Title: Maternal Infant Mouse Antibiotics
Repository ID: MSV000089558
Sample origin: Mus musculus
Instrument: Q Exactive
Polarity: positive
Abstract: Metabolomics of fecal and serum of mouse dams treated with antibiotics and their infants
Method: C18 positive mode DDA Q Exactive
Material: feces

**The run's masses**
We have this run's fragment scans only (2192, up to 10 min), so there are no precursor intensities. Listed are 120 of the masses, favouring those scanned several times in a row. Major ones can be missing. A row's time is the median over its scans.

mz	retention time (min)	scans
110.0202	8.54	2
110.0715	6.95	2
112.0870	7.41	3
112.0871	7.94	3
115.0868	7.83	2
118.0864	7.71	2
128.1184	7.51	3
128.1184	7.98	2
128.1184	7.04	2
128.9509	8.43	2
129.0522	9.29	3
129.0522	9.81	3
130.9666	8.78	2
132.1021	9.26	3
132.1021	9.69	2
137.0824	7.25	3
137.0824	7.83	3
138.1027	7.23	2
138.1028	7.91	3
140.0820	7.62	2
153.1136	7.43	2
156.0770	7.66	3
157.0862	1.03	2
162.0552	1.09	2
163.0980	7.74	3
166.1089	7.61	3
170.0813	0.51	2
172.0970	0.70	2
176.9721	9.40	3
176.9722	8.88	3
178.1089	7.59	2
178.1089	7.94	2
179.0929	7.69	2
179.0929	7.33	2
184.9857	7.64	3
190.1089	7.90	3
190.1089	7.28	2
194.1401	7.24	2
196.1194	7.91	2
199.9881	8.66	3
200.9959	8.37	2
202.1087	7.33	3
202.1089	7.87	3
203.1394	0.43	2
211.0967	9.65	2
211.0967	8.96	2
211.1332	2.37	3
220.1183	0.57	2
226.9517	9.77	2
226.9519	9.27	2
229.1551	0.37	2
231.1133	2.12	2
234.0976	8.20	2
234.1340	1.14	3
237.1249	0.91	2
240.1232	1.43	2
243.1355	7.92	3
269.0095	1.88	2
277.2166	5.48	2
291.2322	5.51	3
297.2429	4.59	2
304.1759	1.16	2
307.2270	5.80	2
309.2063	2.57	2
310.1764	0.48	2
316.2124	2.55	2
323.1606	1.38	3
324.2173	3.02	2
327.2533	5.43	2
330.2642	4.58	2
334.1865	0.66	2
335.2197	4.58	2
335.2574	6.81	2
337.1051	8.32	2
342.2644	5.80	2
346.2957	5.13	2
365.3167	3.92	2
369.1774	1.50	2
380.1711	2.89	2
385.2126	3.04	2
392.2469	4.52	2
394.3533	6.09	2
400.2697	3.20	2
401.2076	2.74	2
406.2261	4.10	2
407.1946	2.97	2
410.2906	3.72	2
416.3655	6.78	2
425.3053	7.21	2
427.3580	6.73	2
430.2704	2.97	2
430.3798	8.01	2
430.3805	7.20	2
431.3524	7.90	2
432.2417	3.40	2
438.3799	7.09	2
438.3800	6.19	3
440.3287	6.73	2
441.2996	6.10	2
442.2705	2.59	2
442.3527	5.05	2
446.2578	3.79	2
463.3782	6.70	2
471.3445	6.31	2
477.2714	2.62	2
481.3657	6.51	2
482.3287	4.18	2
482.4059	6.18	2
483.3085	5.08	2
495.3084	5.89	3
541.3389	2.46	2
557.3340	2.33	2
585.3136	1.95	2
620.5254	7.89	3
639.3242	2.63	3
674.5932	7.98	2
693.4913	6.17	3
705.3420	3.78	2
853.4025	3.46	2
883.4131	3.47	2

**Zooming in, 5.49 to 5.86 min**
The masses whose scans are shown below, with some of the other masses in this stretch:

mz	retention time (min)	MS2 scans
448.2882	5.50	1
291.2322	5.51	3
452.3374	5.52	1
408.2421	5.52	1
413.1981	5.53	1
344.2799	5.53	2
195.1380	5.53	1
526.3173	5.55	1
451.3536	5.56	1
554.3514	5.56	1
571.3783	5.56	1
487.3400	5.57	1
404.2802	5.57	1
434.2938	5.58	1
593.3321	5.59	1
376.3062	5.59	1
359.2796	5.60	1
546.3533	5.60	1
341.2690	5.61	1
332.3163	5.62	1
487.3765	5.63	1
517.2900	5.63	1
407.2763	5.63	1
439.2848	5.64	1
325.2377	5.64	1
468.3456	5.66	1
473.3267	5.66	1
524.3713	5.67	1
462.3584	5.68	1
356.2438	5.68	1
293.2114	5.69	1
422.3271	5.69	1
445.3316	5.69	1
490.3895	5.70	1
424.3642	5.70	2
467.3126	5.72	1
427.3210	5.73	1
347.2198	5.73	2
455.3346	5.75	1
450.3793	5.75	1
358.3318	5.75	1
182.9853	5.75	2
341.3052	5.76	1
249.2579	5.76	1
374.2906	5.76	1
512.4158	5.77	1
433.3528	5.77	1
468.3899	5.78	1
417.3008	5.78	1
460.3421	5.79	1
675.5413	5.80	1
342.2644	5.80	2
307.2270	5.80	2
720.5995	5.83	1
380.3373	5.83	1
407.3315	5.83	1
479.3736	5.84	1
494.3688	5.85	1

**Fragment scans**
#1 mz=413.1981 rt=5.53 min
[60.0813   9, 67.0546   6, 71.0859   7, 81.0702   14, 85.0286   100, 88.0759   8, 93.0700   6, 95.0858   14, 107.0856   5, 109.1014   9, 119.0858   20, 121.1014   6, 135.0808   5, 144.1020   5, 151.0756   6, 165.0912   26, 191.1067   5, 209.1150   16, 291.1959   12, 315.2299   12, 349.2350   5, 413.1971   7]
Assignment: Ion formula probably C19H34NaO6S+.
Fragment ions:
  67.0546 C5H7+
  71.0859 C5H11+
  81.0702 C6H9+
  85.0286 C4H5O2+
  93.0700 C7H9+
  95.0858 C7H11+
  107.0856 C8H11+
  109.1014 C8H13+
  119.0858 C9H11+
  135.0808 C9H11O+
  151.0756 C9H11O2+
  165.0912 C10H13O2+
  191.1067 C12H15O2+
  209.1150 C10H18NaO3+
  291.1959 C18H27O3+
  315.2299 C19H32NaO2+ (loss of H2O4S)
  349.2350 C19H34NaO4+ (loss of O2S)
  413.1971 C19H34NaO6S+ precursor

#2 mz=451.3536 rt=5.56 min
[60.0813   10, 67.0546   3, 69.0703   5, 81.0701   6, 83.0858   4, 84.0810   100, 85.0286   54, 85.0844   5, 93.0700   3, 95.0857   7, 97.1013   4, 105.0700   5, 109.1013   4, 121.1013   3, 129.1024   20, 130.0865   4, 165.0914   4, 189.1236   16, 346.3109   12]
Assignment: Ion formula probably C26H47N2O4+.
Fragment ions:
  60.0813 C3H10N+
  69.0703 C5H9+
  81.0701 C6H9+
  83.0858 C6H11+
  84.0810 C5H10N+
  85.0286 C4H5O2+
  95.0857 C7H11+
  105.0700 C8H9+
  109.1013 C8H13+
  129.1024 C6H13N2O+
  130.0865 C6H12NO2+
  189.1236 C8H17N2O3+
  346.3109 C23H40NO+

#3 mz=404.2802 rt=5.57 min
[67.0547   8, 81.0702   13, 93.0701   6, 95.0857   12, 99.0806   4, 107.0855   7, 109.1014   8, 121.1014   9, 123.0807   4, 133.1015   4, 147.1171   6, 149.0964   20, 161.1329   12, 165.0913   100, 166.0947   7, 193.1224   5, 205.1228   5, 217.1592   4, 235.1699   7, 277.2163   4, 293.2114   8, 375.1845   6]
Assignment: Composition C24H38NO4+; not identified further.
Fragment ions:
  67.0547 C5H7+
  81.0702 C6H9+
  93.0701 C7H9+
  95.0857 C7H11+
  107.0855 C8H11+
  109.1014 C8H13+
  133.1015 C10H13+
  147.1171 C11H15+
  149.0964 C10H13O+
  161.1329 C12H17+
  165.0913 C10H13O2+
  193.1224 C12H17O2+
  205.1228 C13H17O2+
  217.1592 C15H21O+
  235.1699 C15H23O2+
  277.2163 C18H29O2+
  293.2114 C18H29O3+

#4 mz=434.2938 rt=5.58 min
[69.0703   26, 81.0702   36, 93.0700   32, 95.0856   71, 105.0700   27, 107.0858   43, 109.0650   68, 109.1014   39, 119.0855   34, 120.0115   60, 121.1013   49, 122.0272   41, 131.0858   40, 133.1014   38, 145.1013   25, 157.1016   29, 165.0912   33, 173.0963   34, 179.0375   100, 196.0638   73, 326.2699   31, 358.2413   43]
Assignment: Composition C22H44NO5S+; not identified further. This scan alone may not settle the call.
Fragment ions:
  69.0703 C5H9+
  81.0702 C6H9+
  93.0700 C7H9+
  95.0856 C7H11+
  105.0700 C8H9+
  107.0858 C8H11+
  109.0650 C7H9O+
  109.1014 C8H13+
  119.0855 C9H11+
  120.0115 C3H6NO2S+
  122.0272 C3H8NO2S+
  131.0858 C10H11+
  133.1014 C10H13+
  145.1013 C11H13+
  157.1016 C12H13+
  165.0912 C10H13O2+
  173.0963 C12H13O+
  179.0375 C6H11O4S+
  196.0638 C6H14NO4S+
  326.2699 C19H36NO3+
  358.2413 C19H36NO3S+ (loss of C3H8O2)

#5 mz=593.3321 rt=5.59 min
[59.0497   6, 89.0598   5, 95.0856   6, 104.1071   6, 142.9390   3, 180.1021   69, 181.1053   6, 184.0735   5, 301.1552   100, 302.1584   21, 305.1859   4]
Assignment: Composition C33H45N4O6+; not identified further. Class: Tetrapyrroles and derivatives.
Fragment ions:
  59.0497 C3H7O+
  95.0856 C7H11+
  104.1071 C5H14NO+
  180.1021 C10H14NO2+
  301.1552 C17H21N2O3+
  305.1859 C17H25N2O3+

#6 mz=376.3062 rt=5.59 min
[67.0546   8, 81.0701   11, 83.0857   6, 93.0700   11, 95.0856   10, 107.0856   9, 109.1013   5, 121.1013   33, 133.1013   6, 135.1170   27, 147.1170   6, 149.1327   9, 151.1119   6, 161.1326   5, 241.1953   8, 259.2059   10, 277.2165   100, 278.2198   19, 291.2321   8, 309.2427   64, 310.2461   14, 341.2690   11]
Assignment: Ion C20H42NO5+, likely [M+NH4]+ of C20H38O5; structure open. Class: Fatty Acyls.
Fragment ions:
  67.0546 C5H7+
  81.0701 C6H9+
  83.0857 C6H11+
  93.0700 C7H9+
  95.0856 C7H11+
  107.0856 C8H11+
  109.1013 C8H13+
  133.1013 C10H13+
  135.1170 C10H15+
  147.1170 C11H15+
  149.1327 C11H17+
  151.1119 C10H15O+
  161.1326 C12H17+
  259.2059 C18H27O+
  277.2165 C18H29O2+
  291.2321 C19H31O2+
  309.2427 C19H33O3+
  341.2690 C20H37O4+ (loss of H2O + NH3)

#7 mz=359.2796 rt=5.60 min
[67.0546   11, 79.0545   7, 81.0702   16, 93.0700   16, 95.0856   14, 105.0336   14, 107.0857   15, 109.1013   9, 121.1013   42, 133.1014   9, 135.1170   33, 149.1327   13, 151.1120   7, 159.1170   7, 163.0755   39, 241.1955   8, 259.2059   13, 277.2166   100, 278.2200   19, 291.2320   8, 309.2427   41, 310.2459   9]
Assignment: Comes out with scan 6, and the two masses fit one molecule, C20H38O5, as [M+NH4]+ there and [M+H]+ here. That would make the ion C20H39O5+.
Fragment ions:
  67.0546 C5H7+
  79.0545 C6H7+
  81.0702 C6H9+
  93.0700 C7H9+
  95.0856 C7H11+
  105.0336 C7H5O+
  107.0857 C8H11+
  109.1013 C8H13+
  133.1014 C10H13+
  135.1170 C10H15+
  149.1327 C11H17+
  151.1120 C10H15O+
  159.1170 C12H15+
  163.0755 C10H11O2+
  241.1955 C18H25+
  259.2059 C18H27O+
  277.2166 C18H29O2+
  291.2320 C19H31O2+
  309.2427 C19H33O3+

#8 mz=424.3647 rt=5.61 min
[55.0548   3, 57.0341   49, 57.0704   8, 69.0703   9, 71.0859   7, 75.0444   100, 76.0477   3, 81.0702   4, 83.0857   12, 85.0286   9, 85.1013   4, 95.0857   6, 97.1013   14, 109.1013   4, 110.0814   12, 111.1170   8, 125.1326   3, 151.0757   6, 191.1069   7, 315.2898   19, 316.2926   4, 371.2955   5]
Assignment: Ion C22H50NO6+, likely [M+NH4]+ of C22H46O6; structure open.
Fragment ions:
  57.0341 C3H5O+
  57.0704 C4H9+
  69.0703 C5H9+
  71.0859 C5H11+
  75.0444 C3H7O2+
  81.0702 C6H9+
  83.0857 C6H11+
  85.0286 C4H5O2+
  85.1013 C6H13+
  95.0857 C7H11+
  97.1013 C7H13+
  111.1170 C8H15+
  151.0757 C9H11O2+
  315.2898 C19H39O3+
Structure candidates for C22H46O6 [M+NH4]+, most likely first:
  0.26 3-[16-(2,3-dihydroxypropoxy)hexadecoxy]propane-1,2-diol, OCC(O)COCCCCCCCCCCCCCCCCOCC(O)CO
  0.74 none of these

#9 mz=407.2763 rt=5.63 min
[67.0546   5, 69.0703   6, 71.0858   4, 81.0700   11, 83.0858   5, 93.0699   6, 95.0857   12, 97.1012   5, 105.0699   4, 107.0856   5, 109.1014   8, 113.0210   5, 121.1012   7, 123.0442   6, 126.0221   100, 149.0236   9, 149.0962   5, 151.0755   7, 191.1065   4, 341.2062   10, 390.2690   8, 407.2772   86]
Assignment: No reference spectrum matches. Formula: undetermined. Fragments with one fitting formula: 149.0962 C10H13O+, 123.0442 C7H7O2+, 109.1014 C8H13+, 107.0856 C8H11+, 95.0857 C7H11+, 93.0699 C7H9+, 81.0700 C6H9+, 69.0703 C5H9+.

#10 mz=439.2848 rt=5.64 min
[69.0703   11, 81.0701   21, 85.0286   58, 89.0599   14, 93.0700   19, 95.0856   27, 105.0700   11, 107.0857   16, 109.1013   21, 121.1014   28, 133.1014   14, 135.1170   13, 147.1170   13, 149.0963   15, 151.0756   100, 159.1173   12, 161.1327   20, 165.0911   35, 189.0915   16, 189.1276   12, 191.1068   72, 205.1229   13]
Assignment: Composition C28H39O4+; not identified further.
Fragment ions:
  69.0703 C5H9+
  81.0701 C6H9+
  85.0286 C4H5O2+
  93.0700 C7H9+
  95.0856 C7H11+
  105.0700 C8H9+
  107.0857 C8H11+
  109.1013 C8H13+
  133.1014 C10H13+
  135.1170 C10H15+
  147.1170 C11H15+
  149.0963 C10H13O+
  151.0756 C9H11O2+
  159.1173 C12H15+
  161.1327 C12H17+
  165.0911 C10H13O2+
  189.0915 C12H13O2+
  189.1276 C13H17O+
  191.1068 C12H15O2+
  205.1229 C13H17O2+

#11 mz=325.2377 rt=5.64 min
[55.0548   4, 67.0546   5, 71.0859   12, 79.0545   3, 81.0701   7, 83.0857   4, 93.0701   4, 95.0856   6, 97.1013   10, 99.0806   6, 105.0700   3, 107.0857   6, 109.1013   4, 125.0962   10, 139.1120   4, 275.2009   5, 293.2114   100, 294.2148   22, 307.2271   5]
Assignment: Tentatively the lipid FA 18:3;O2 methyl ester (C19H32O4, [M+H]+).
Fragment ions:
  55.0548 C4H7+
  67.0546 C5H7+
  71.0859 C5H11+
  81.0701 C6H9+
  93.0701 C7H9+
  95.0856 C7H11+
  97.1013 C7H13+
  99.0806 C6H11O+
  107.0857 C8H11+
  109.1013 C8H13+
  125.0962 C8H13O+
  275.2009 C18H27O2+
  293.2114 C18H29O3+ (loss of CH4O)
  307.2271 C19H31O3+ (loss of H2O)

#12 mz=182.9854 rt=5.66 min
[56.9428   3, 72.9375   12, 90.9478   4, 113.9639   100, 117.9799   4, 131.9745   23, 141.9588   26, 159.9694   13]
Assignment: Reads as inorganic or metal-containing ion.

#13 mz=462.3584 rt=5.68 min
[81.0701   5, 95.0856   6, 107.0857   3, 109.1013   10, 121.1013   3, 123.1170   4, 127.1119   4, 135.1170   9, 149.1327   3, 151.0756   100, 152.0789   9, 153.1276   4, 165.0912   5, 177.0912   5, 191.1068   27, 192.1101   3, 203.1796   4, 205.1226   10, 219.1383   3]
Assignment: Ion C28H48NO4+, likely [M+NH4]+ of C28H44O4; structure open. Class: Prenol lipids.
Fragment ions:
  81.0701 C6H9+
  95.0856 C7H11+
  109.1013 C8H13+
  127.1119 C8H15O+
  135.1170 C10H15+
  151.0756 C9H11O2+
  153.1276 C10H17O+
  165.0912 C10H13O2+
  177.0912 C11H13O2+
  191.1068 C12H15O2+
  205.1226 C13H17O2+

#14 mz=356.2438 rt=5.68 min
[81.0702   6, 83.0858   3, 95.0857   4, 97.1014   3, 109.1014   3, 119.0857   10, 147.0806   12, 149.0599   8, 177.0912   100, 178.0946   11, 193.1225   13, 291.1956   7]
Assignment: [M+NH4]+ of C19H30O5, probably Piperonyl butoxide, CCCCOCCOCCOCc1cc2c(cc1CCC)OCO2.
Fragment ions:
  81.0702 C6H9+
  119.0857 C9H11+
  147.0806 C10H11O+
  149.0599 C9H9O2+
  177.0912 C11H13O2+ (*Cc1cc2c(cc1CCC)OCO2)
  193.1225 C12H17O2+
  291.1956 C18H27O3+
Structure candidates for C19H30O5 [M+NH4]+, most likely first:
  0.88 Piperonyl butoxide, CCCCOCCOCCOCc1cc2c(cc1CCC)OCO2
  0.12 none of these

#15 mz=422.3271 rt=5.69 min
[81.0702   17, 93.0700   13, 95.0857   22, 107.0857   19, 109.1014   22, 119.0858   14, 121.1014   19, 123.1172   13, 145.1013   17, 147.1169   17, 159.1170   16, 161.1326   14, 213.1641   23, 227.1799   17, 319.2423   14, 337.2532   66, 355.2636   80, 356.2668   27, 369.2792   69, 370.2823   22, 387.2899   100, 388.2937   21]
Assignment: Ion C25H44NO4+, likely [M+NH4]+ of C25H40O4; structure open.
Fragment ions:
  81.0702 C6H9+
  93.0700 C7H9+
  95.0857 C7H11+
  107.0857 C8H11+
  109.1014 C8H13+
  119.0858 C9H11+
  123.1172 C9H15+
  145.1013 C11H13+
  147.1169 C11H15+
  159.1170 C12H15+
  161.1326 C12H17+
  213.1641 C16H21+
  227.1799 C17H23+
  319.2423 C24H31+
  337.2532 C24H33O+
  355.2636 C24H35O2+
  369.2792 C25H37O2+ (loss of 2 H2O + NH3)
  387.2899 C25H39O3+ (loss of H2O + NH3)
Structure candidates for C25H40O4 [M+NH4]+, most likely first:
  0.23 COC(=O)CCC(C)C1CCC2C3CCC4CC(=O)CCC4(C)C3CC(O)C12C
  0.07 COC(=O)CCC(C)C1CCC2C3CCC4CC(O)CCC4(C)C3C3OC3C12C
  0.05 COC(=O)CCC(C)C1CCC2C3CCC4CC(O)CCC4(C)C34OC4CC12C
  0.05 7b-Hydroxy-3-oxo-5b-cholan-24-oate, COC(=O)CCC(C)C1CCC2C3C(O)CC4CC(=O)CCC4(C)C3CCC12C
  0.60 none of these

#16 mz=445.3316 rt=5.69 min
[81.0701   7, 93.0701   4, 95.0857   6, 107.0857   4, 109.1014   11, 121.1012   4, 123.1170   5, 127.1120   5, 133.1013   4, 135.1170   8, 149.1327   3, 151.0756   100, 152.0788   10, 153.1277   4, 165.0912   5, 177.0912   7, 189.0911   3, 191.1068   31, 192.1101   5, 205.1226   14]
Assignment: Appears at about the same time as scan 13, and the two masses fit one molecule, C28H44O4, as [M+NH4]+ there and [M+H]+ here. So this ion is probably C28H45O4+.
Fragment ions:
  81.0701 C6H9+
  95.0857 C7H11+
  107.0857 C8H11+
  109.1014 C8H13+
  123.1170 C9H15+
  127.1120 C8H15O+
  135.1170 C10H15+
  151.0756 C9H11O2+
  165.0912 C10H13O2+
  177.0912 C11H13O2+
  191.1068 C12H15O2+
  205.1226 C13H17O2+

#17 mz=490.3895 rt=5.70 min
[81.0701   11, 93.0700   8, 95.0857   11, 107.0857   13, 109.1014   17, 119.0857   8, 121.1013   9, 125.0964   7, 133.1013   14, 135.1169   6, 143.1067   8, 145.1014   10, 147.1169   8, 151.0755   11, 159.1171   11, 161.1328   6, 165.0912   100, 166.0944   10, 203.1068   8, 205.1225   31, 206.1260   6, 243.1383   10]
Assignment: Ion C30H52NO4+, likely [M+NH4]+ of C30H48O4; structure open.
Fragment ions:
  81.0701 C6H9+
  93.0700 C7H9+
  95.0857 C7H11+
  107.0857 C8H11+
  109.1014 C8H13+
  119.0857 C9H11+
  125.0964 C8H13O+
  133.1013 C10H13+
  135.1169 C10H15+
  143.1067 C8H15O2+
  145.1014 C11H13+
  147.1169 C11H15+
  151.0755 C9H11O2+
  159.1171 C12H15+
  161.1328 C12H17+
  165.0912 C10H13O2+
  203.1068 C13H15O2+
  205.1225 C13H17O2+
  243.1383 C16H19O2+

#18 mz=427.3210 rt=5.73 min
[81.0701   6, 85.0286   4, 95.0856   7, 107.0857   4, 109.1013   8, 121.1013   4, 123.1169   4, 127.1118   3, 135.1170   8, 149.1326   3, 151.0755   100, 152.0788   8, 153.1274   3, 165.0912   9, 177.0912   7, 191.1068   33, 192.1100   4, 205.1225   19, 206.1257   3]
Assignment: Elutes with scan 13, and the two masses fit one molecule, C28H44O4, as [M+NH4]+ there and [M+H-H2O]+ here. The ion is then C28H43O3+.
Fragment ions:
  81.0701 C6H9+
  95.0856 C7H11+
  107.0857 C8H11+
  109.1013 C8H13+
  123.1169 C9H15+
  135.1170 C10H15+
  149.1326 C11H17+
  151.0755 C9H11O2+
  153.1274 C10H17O+
  165.0912 C10H13O2+
  177.0912 C11H13O2+
  191.1068 C12H15O2+
  205.1225 C13H17O2+

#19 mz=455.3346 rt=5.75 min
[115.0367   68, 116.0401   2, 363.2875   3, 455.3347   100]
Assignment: Ion C24H48NaO6+, likely [M+Na]+ of C24H48O6; structure open.
Fragment ions:
  115.0367 C3H8NaO3+
  363.2875 C21H40NaO3+ (loss of C3H8O3)
  455.3347 C24H48NaO6+ precursor

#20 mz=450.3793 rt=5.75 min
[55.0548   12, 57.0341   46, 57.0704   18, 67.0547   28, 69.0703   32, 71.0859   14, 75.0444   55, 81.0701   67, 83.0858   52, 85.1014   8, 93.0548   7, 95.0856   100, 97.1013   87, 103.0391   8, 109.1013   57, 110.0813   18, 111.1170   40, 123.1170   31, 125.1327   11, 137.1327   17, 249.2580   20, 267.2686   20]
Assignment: Elutes with scan 19, and together they fit one molecule, C24H48O6, as [M+Na]+ there and [M+NH4]+ here. The ion is then C24H52NO6+.
Fragment ions:
  55.0548 C4H7+
  57.0341 C3H5O+
  57.0704 C4H9+
  67.0547 C5H7+
  69.0703 C5H9+
  71.0859 C5H11+
  75.0444 C3H7O2+
  81.0701 C6H9+
  83.0858 C6H11+
  85.1014 C6H13+
  93.0548 C3H9O3+
  95.0856 C7H11+
  97.1013 C7H13+
  103.0391 C4H7O3+
  109.1013 C8H13+
  111.1170 C8H15+
  123.1170 C9H15+
  125.1327 C9H17+
  137.1327 C10H17+

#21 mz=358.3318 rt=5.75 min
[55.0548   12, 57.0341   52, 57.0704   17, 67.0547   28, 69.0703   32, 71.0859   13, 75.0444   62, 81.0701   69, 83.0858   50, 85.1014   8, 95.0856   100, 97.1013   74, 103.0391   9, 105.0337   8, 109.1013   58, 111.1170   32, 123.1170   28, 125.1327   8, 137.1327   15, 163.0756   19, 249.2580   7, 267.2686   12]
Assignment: Composition C21H44NO3+; not identified further.
Fragment ions:
  55.0548 C4H7+
  57.0341 C3H5O+
  57.0704 C4H9+
  67.0547 C5H7+
  69.0703 C5H9+
  71.0859 C5H11+
  75.0444 C3H7O2+
  81.0701 C6H9+
  83.0858 C6H11+
  85.1014 C6H13+
  95.0856 C7H11+
  97.1013 C7H13+
  103.0391 C4H7O3+
  109.1013 C8H13+
  111.1170 C8H15+
  123.1170 C9H15+
  125.1327 C9H17+
  137.1327 C10H17+
  249.2580 C18H33+
  267.2686 C18H35O+ (loss of C3H9NO2)

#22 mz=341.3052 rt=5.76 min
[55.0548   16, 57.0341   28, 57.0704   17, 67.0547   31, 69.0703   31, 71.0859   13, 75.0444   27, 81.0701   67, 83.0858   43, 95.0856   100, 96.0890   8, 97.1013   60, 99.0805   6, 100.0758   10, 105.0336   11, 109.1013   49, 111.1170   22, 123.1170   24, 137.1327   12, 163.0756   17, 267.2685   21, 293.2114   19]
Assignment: Composition C21H41O3+; not identified further.
Fragment ions:
  55.0548 C4H7+
  57.0341 C3H5O+
  57.0704 C4H9+
  67.0547 C5H7+
  69.0703 C5H9+
  71.0859 C5H11+
  75.0444 C3H7O2+
  81.0701 C6H9+
  83.0858 C6H11+
  95.0856 C7H11+
  97.1013 C7H13+
  99.0805 C6H11O+
  109.1013 C8H13+
  111.1170 C8H15+
  123.1170 C9H15+
  137.1327 C10H17+
  267.2685 C18H35O+ (loss of C3H6O2)
Structure candidates for C21H40O3 [M+H]+, most likely first:
  0.14 (2-heptadec-8-enyl-1,3-dioxolan-4-yl)methanol, CCCCCCCCC=CCCCCCCCC1OCC(CO)O1
  0.86 none of these

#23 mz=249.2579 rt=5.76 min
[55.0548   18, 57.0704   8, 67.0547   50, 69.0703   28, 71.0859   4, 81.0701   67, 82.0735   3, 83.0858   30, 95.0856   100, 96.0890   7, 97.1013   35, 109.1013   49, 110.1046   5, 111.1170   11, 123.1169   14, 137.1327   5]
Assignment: Composition C18H33+; not identified further.
Fragment ions:
  55.0548 C4H7+
  57.0704 C4H9+
  67.0547 C5H7+
  69.0703 C5H9+
  71.0859 C5H11+
  81.0701 C6H9+
  83.0858 C6H11+
  95.0856 C7H11+
  97.1013 C7H13+
  109.1013 C8H13+
  111.1170 C8H15+
  123.1169 C9H15+
  137.1327 C10H17+

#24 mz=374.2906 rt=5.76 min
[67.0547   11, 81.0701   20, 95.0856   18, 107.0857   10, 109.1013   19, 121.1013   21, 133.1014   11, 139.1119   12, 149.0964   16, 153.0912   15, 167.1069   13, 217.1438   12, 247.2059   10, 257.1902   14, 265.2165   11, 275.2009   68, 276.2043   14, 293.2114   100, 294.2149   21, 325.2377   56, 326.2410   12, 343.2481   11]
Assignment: Ion C20H40NO5+, likely [M+NH4]+ of C20H36O5; structure open.
Fragment ions:
  67.0547 C5H7+
  81.0701 C6H9+
  95.0856 C7H11+
  107.0857 C8H11+
  109.1013 C8H13+
  133.1014 C10H13+
  139.1119 C9H15O+
  149.0964 C10H13O+
  153.0912 C9H13O2+
  167.1069 C10H15O2+
  217.1438 C11H21O4+
  247.2059 C17H27O+
  257.1902 C18H25O+
  265.2165 C17H29O2+
  275.2009 C18H27O2+
  293.2114 C18H29O3+
  325.2377 C19H33O4+
  343.2481 C19H35O5+ (loss of CH5N)

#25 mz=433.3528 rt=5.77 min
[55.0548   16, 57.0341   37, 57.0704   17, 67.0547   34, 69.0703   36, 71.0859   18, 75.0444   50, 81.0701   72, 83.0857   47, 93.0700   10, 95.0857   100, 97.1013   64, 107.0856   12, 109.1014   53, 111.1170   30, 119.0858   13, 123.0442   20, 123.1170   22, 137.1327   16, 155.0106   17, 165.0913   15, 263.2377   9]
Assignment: Appears at about the same time as scan 19, and the two masses fit one molecule, C24H48O6, as [M+Na]+ there and [M+H]+ here. So this ion is probably C24H49O6+.
Fragment ions:
  55.0548 C4H7+
  57.0341 C3H5O+
  57.0704 C4H9+
  67.0547 C5H7+
  69.0703 C5H9+
  71.0859 C5H11+
  75.0444 C3H7O2+
  81.0701 C6H9+
  83.0857 C6H11+
  93.0700 C7H9+
  95.0857 C7H11+
  97.1013 C7H13+
  107.0856 C8H11+
  109.1014 C8H13+
  111.1170 C8H15+
  119.0858 C9H11+
  123.0442 C7H7O2+
  123.1170 C9H15+
  137.1327 C10H17+
  165.0913 C10H13O2+

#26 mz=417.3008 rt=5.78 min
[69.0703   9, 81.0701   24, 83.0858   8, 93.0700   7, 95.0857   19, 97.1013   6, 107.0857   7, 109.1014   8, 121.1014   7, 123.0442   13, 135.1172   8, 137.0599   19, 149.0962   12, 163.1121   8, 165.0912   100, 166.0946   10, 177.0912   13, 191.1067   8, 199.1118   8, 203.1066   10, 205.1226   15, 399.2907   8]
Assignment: Ion formula probably C26H41O4+.
Fragment ions:
  69.0703 C5H9+
  81.0701 C6H9+
  83.0858 C6H11+
  93.0700 C7H9+
  95.0857 C7H11+
  97.1013 C7H13+
  107.0857 C8H11+
  109.1014 C8H13+
  123.0442 C7H7O2+
  135.1172 C10H15+
  137.0599 C8H9O2+
  149.0962 C10H13O+
  163.1121 C11H15O+
  165.0912 C10H13O2+
  177.0912 C11H13O2+
  191.1067 C12H15O2+
  199.1118 C14H15O+
  203.1066 C13H15O2+
  205.1226 C13H17O2+
  399.2907 C26H39O3+ (loss of H2O)

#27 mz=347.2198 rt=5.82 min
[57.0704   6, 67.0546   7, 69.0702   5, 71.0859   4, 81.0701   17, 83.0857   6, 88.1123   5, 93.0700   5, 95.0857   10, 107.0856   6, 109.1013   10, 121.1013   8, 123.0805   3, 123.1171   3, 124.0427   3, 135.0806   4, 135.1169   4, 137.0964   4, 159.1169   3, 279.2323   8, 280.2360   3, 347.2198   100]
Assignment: Ion C19H32NaO4+, likely [M+Na]+ of C19H32O4; structure open. This scan alone may not settle the call.
Fragment ions:
  57.0704 C4H9+
  67.0546 C5H7+
  69.0702 C5H9+
  71.0859 C5H11+
  81.0701 C6H9+
  83.0857 C6H11+
  93.0700 C7H9+
  95.0857 C7H11+
  107.0856 C8H11+
  109.1013 C8H13+
  123.0805 C8H11O+
  123.1171 C9H15+
  135.0806 C9H11O+
  135.1169 C10H15+
  137.0964 C9H13O+
  159.1169 C12H15+
  279.2323 C18H31O2+ (loss of CHNaO2)
  347.2198 C19H32NaO4+ precursor

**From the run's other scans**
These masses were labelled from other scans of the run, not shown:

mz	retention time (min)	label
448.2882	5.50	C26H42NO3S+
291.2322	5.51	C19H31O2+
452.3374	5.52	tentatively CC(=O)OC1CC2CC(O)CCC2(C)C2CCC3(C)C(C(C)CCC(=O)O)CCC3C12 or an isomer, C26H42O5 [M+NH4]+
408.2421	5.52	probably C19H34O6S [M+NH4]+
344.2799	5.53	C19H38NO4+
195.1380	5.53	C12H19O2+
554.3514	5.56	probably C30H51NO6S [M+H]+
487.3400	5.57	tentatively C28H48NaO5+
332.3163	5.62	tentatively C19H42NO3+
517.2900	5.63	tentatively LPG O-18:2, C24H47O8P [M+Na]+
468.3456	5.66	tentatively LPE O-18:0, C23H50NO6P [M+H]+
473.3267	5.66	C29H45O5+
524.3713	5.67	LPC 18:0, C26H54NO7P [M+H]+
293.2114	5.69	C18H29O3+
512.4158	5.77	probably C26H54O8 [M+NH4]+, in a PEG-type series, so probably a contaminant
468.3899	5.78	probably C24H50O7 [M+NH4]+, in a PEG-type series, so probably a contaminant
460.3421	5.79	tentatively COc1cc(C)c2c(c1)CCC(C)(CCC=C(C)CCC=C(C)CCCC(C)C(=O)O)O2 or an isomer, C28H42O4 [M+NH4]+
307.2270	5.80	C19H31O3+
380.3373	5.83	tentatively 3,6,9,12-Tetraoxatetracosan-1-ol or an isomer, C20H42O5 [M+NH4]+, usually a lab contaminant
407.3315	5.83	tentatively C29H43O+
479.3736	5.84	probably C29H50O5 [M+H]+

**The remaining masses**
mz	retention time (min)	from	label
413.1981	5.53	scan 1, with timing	probably [M+Na]+ of the molecule that gives 408.2421 (C19H34O6S)
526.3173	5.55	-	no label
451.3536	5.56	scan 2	tentatively C26H47N2O4+
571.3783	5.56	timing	probably [M+NH4]+ of the molecule that gives 554.3514 (C30H51NO6S)
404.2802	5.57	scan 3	C24H38NO4+
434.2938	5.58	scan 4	probably C22H44NO5S+
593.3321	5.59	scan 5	C33H45N4O6+
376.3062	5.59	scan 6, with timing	probably [M+NH4]+ of the molecule that gives 359.2796 (C20H38O5)
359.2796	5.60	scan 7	probably C20H38O5 [M+H]+
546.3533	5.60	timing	probably [M+Na]+ of the molecule that gives 524.3713 (LPC 18:0)
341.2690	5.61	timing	probably [M+H-H2O]+ of the molecule that gives 359.2796 (C20H38O5)
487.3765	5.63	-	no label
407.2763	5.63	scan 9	no label
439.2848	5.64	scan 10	C28H39O4+
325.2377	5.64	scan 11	tentatively FA 18:3;O2 methyl ester, C19H32O4 [M+H]+
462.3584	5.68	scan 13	probably C28H44O4 [M+NH4]+
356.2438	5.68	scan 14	likely Piperonyl butoxide, C19H30O5 [M+NH4]+
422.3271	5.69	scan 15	probably C25H40O4 [M+NH4]+
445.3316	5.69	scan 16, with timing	probably [M+H]+ of the molecule that gives 462.3584 (C28H44O4)
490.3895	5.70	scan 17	probably C30H48O4 [M+NH4]+
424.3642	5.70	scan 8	probably C22H46O6 [M+NH4]+, in a PEG-type series, so probably a contaminant
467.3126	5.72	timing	probably [M+Na]+ of the molecule that gives 462.3584 (C28H44O4)
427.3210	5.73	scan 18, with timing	probably [M+H-H2O]+ of the molecule that gives 462.3584 (C28H44O4)
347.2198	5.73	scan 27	probably C19H32O4 [M+Na]+
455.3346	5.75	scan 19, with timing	probably [M+Na]+ of the molecule that gives 433.3528 (C24H48O6)
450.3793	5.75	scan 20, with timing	probably [M+NH4]+ of the molecule that gives 433.3528 (C24H48O6)
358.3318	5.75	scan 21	C21H44NO3+
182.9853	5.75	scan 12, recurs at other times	probably an inorganic or metal-containing ion (perhaps background, or a peak's tail)
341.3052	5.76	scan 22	C21H41O3+
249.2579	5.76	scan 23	C18H33+
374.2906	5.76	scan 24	probably C20H36O5 [M+NH4]+
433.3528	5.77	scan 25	probably C24H48O6 [M+H]+
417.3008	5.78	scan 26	tentatively C26H41O4+
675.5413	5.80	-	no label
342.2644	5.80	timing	probably [M+NH4]+ of the molecule that gives 347.2198 (C19H32O4)
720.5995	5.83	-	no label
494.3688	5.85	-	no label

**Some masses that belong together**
- At 5.52 min, 2 masses probably come from one molecule, C19H34O6S: 408.2421 [M+NH4]+ and 413.1981 [M+Na]+.
- At 5.56 min, 2 masses probably come from one molecule, C30H51NO6S: 554.3514 [M+H]+ and 571.3783 [M+NH4]+.
- At 5.60 min, 3 masses probably come from one molecule, C20H38O5: 359.2796 [M+H]+, 376.3062 [M+NH4]+ and 341.2690 [M+H-H2O]+.
- At 5.67 min, 2 masses probably come from one molecule, LPC 18:0 (C26H54NO7P): 524.3713 [M+H]+ and 546.3533 [M+Na]+.
- At 5.68 min, 4 masses probably come from one molecule, C28H44O4: 462.3584 [M+NH4]+, 445.3316 [M+H]+, 467.3126 [M+Na]+ and 427.3210 [M+H-H2O]+.
- At 5.73 min, 2 masses probably come from one molecule, C19H32O4: 347.2198 [M+Na]+ and 342.2644 [M+NH4]+.
- At 5.77 min, 3 masses probably come from one molecule, C24H48O6: 433.3528 [M+H]+, 455.3346 [M+Na]+ and 450.3793 [M+NH4]+.